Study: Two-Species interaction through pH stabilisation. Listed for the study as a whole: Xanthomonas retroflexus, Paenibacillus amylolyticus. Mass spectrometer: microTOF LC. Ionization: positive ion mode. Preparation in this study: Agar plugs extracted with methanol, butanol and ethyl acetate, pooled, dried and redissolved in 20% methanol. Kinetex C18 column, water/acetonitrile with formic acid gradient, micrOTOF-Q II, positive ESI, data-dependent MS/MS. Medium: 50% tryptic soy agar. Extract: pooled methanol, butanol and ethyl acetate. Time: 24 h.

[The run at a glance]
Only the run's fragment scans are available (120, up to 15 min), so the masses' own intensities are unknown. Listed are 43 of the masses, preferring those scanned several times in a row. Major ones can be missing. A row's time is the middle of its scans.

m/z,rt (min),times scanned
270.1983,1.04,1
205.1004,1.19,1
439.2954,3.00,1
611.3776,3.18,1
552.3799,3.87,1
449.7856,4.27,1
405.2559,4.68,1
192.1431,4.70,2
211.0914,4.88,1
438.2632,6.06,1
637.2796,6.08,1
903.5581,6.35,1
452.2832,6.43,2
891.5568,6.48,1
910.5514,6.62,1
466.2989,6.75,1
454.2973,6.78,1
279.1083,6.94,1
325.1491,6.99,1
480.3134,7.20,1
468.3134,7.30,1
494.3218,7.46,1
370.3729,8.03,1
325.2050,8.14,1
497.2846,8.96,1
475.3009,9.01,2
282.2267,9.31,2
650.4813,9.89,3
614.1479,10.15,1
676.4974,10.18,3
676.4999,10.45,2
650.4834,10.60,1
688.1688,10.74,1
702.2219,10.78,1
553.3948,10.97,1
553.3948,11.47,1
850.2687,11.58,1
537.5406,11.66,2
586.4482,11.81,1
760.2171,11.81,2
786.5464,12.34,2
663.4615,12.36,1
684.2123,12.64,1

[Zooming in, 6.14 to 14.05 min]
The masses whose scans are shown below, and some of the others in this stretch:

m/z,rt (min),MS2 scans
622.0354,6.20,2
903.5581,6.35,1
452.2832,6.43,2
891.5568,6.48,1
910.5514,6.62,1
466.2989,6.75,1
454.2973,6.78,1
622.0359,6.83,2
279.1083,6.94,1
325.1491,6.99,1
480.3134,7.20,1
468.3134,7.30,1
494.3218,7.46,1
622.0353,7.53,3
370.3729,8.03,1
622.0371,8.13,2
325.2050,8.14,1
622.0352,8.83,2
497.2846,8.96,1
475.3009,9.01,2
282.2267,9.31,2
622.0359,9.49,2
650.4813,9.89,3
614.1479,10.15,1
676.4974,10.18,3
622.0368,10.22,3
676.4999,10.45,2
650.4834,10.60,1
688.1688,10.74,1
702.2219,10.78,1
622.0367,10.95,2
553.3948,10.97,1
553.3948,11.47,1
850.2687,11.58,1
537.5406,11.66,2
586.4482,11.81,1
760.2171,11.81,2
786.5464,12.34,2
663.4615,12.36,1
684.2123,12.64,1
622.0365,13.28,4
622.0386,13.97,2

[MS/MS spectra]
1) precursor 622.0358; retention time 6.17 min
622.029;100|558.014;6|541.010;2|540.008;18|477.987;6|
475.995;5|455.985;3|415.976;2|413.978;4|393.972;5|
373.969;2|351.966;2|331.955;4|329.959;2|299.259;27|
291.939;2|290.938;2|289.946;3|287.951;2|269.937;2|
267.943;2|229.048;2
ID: Likely inorganic or metal-containing ion. A better scan would help confirm this.

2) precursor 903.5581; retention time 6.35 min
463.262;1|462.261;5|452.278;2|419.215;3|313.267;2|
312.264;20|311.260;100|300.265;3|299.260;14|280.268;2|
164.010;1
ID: Tentatively the lipid LPE 16:1 (C21H42NO7P, [2M+H]+). Another ion of the same compound would help confirm this.

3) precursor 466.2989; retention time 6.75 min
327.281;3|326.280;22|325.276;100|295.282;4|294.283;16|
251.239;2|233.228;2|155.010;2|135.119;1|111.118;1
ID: Tentatively the lipid LPE 17:1 (C22H44NO7P, [M+H]+).
Peak formulas, by exact mass: 294.283: C19H36NO+; 325.276: C20H37O3+

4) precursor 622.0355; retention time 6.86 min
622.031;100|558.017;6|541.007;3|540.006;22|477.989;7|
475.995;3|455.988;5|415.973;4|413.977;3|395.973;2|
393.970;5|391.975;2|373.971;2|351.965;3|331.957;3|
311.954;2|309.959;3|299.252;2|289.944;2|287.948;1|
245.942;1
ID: Likely inorganic or metal-containing ion. A better scan would help confirm this.

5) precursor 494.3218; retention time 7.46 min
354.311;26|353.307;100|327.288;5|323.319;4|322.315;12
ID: Tentatively the lipid LPE 19:1 (C24H48NO7P, [M+H]+).
Peak formulas, by exact mass: 322.315: C21H40NO+; 327.288: C20H39O3+; 353.307: C22H41O3+

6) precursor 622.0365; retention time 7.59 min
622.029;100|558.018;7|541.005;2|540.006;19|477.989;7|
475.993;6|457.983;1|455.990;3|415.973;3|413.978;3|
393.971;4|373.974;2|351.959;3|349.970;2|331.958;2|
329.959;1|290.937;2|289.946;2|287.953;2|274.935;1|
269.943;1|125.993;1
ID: Likely inorganic or metal-containing ion. A better scan would help confirm this.

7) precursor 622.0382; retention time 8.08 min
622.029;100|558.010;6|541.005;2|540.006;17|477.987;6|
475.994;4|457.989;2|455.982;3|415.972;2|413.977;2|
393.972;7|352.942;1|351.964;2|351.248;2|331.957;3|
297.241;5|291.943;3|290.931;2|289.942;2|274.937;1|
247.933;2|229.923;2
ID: Likely inorganic or metal-containing ion. A better scan would help confirm this.

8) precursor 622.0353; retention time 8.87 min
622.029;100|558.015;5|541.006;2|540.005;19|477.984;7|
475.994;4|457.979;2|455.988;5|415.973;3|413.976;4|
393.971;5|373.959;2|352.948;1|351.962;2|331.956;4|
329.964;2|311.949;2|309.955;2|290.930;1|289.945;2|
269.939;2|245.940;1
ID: Likely inorganic or metal-containing ion. A better scan would help confirm this.

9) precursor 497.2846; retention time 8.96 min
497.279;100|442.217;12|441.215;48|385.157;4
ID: Ion C28H43NaO4P+, likely [M+Na]+ of C28H43O4P; structure open. Class: Organic phosphoric acids and derivatives. Another ion of the same compound would help confirm this.
Peak formulas, by exact mass: 385.157: C20H27NaO4P+; 441.215: C24H35NaO4P+ (C4H8 lost); 497.279: C28H43NaO4P+ (precursor)

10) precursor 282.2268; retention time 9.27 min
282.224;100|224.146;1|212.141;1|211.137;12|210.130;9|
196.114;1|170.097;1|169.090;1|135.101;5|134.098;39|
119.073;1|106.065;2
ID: Tentative composition C17H32NS+.
Peak formulas, by exact mass: 106.065: C7H8N+; 134.098: C9H12N+; 282.224: C17H32NS+ (precursor)

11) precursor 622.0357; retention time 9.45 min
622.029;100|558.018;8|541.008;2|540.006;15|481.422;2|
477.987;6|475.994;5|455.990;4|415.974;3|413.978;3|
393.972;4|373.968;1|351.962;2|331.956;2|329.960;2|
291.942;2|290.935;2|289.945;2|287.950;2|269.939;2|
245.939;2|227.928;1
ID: Likely inorganic or metal-containing ion. A better scan would help confirm this.

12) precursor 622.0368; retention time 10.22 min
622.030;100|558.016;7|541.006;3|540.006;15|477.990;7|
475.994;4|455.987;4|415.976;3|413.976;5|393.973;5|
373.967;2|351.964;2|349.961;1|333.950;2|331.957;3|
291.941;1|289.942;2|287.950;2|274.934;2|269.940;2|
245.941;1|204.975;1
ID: Likely inorganic or metal-containing ion. A better scan would help confirm this.

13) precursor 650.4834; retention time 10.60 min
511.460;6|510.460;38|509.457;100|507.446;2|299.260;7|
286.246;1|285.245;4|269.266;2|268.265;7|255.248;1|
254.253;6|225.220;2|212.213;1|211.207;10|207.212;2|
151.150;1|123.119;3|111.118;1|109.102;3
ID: Tentative composition C34H69NO8P+. A better scan would help confirm this.
Peak formulas, by exact mass: 211.207: C14H27O+; 268.265: C17H34NO+; 299.260: C18H35O3+; 509.457: C32H61O4+

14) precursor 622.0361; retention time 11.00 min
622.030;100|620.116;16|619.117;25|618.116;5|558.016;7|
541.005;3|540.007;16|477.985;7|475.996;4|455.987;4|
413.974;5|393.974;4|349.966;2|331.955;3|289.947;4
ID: Likely inorganic or metal-containing ion. A better scan would help confirm this.

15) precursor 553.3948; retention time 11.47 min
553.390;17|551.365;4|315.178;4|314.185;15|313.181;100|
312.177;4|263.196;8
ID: Ion C30H58NaO5S+, likely [M+Na]+ of C30H58O5S; structure open.
Peak formulas, by exact mass: 313.181: C15H30NaO3S+; 553.390: C30H58NaO5S+ (precursor)
Candidates for C30H58O5S [M+Na]+, with the chance of each: Didodecyl 3,3'-sulphinylbispropionate, CCCCCCCCCCCCOC(=O)CC[S+]([O-])CCC(=O)OCCCCCCCCCCCC, p=0.37; something else, p=0.63

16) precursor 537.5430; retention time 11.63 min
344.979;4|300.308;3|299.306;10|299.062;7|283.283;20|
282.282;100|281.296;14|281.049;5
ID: [M+H]+ of C34H68N2O2; a weak lead is N-[2-(hexadecanoylamino)ethyl]hexadecanamide, CCCCCCCCCCCCCCCC(=O)NCCNC(=O)CCCCCCCCCCCCCCC or something close to it. Class: Fatty Acyls.
Peak formulas, by exact mass: 281.296: C18H37N2+; 282.282: C18H36NO+; 299.306: C18H39N2O+

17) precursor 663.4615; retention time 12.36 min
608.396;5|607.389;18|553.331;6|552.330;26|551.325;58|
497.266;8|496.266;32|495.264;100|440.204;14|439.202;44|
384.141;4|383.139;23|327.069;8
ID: Likely Tris(2,4-di-tert-butylphenyl)phosphate, CC(C)(C)c1ccc(OP(=O)(Oc2ccc(C(C)(C)C)cc2C(C)(C)C)Oc2ccc(C(C)(C)C)cc2C(C)(C)C)c(C(C)(C)C)c1 (C42H63O4P, [M+H]+). Class: Organic phosphoric acids and derivatives.
Peak formulas, by exact mass: 383.139: C22H24O4P+; 439.202: C26H32O4P+; 495.264: C30H40O4P+; 607.389: C38H56O4P+ (C4H8 lost)
Candidates for C42H63O4P [M+H]+, with the chance of each: Tris(2,4-di-tert-butylphenyl)phosphate, CC(C)(C)c1ccc(OP(=O)(Oc2ccc(C(C)(C)C)cc2C(C)(C)C)Oc2ccc(C(C)(C)C)cc2C(C)(C)C)c(C(C)(C)C)c1, p=0.84; something else, p=0.16

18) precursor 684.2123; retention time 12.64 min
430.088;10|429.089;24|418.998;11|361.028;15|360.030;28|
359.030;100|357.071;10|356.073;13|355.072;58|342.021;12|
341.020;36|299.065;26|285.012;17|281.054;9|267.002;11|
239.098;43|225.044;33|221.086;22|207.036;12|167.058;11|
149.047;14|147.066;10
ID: Likely siloxane background ion.

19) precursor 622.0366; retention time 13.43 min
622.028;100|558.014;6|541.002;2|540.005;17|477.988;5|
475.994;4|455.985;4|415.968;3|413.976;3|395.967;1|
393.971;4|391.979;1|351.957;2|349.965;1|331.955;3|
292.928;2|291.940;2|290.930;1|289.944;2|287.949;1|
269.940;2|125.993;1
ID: Likely inorganic or metal-containing ion. A better scan would help confirm this.

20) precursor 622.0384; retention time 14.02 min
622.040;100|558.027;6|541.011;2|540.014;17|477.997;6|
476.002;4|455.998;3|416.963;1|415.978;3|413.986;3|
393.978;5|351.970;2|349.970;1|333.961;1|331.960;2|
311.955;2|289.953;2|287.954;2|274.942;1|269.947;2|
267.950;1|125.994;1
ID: Likely inorganic or metal-containing ion.

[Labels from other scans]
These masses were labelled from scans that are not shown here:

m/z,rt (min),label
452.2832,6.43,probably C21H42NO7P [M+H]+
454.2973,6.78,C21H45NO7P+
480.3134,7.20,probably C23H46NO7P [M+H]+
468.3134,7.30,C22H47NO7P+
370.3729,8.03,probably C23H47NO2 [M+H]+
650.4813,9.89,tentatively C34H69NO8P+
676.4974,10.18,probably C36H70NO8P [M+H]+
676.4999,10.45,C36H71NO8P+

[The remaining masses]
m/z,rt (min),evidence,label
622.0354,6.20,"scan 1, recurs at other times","probably an inorganic or metal-containing ion (perhaps background, or a peak's tail)"
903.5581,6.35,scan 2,"tentatively LPE 16:1, C21H42NO7P [2M+H]+"
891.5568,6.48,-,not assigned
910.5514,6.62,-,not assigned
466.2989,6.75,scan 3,"tentatively LPE 17:1, C22H44NO7P [M+H]+"
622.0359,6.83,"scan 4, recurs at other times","probably an inorganic or metal-containing ion (perhaps background, or a peak's tail)"
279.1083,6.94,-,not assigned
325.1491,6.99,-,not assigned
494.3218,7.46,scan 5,"tentatively LPE 19:1, C24H48NO7P [M+H]+"
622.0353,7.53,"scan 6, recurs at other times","probably an inorganic or metal-containing ion (perhaps background, or a peak's tail)"
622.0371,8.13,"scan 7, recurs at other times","probably an inorganic or metal-containing ion (perhaps background, or a peak's tail)"
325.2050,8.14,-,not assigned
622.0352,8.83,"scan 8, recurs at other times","probably an inorganic or metal-containing ion (perhaps background, or a peak's tail)"
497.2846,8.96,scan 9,probably C28H43O4P [M+Na]+
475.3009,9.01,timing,probably [M+H]+ of the molecule that gives 497.2846 (C28H43O4P)
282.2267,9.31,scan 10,tentatively C17H32NS+
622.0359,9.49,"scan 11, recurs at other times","probably an inorganic or metal-containing ion (perhaps background, or a peak's tail)"
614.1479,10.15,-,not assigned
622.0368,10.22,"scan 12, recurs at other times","probably an inorganic or metal-containing ion (perhaps background, or a peak's tail)"
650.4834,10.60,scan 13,tentatively C34H69NO8P+
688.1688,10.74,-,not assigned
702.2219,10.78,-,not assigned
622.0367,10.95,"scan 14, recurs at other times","probably an inorganic or metal-containing ion (perhaps background, or a peak's tail)"
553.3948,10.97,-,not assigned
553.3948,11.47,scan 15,probably C30H58O5S [M+Na]+
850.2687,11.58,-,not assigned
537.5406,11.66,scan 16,"tentatively N-[2-(hexadecanoylamino)ethyl]hexadecanamide or an isomer, C34H68N2O2 [M+H]+, usually a lab contaminant"
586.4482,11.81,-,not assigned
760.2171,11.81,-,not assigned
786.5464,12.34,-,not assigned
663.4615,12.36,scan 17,"likely Tris(2,4-di-tert-butylphenyl)phosphate, C42H63O4P [M+H]+, usually a lab contaminant"
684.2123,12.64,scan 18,probably a siloxane background ion
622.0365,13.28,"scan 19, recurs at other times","probably an inorganic or metal-containing ion (perhaps background, or a peak's tail)"
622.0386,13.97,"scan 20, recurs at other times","probably an inorganic or metal-containing ion (perhaps background, or a peak's tail)"

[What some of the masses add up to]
- At 8.96 min, 2 masses probably come from one molecule, C28H43O4P: 497.2846 [M+Na]+ and 475.3009 [M+H]+.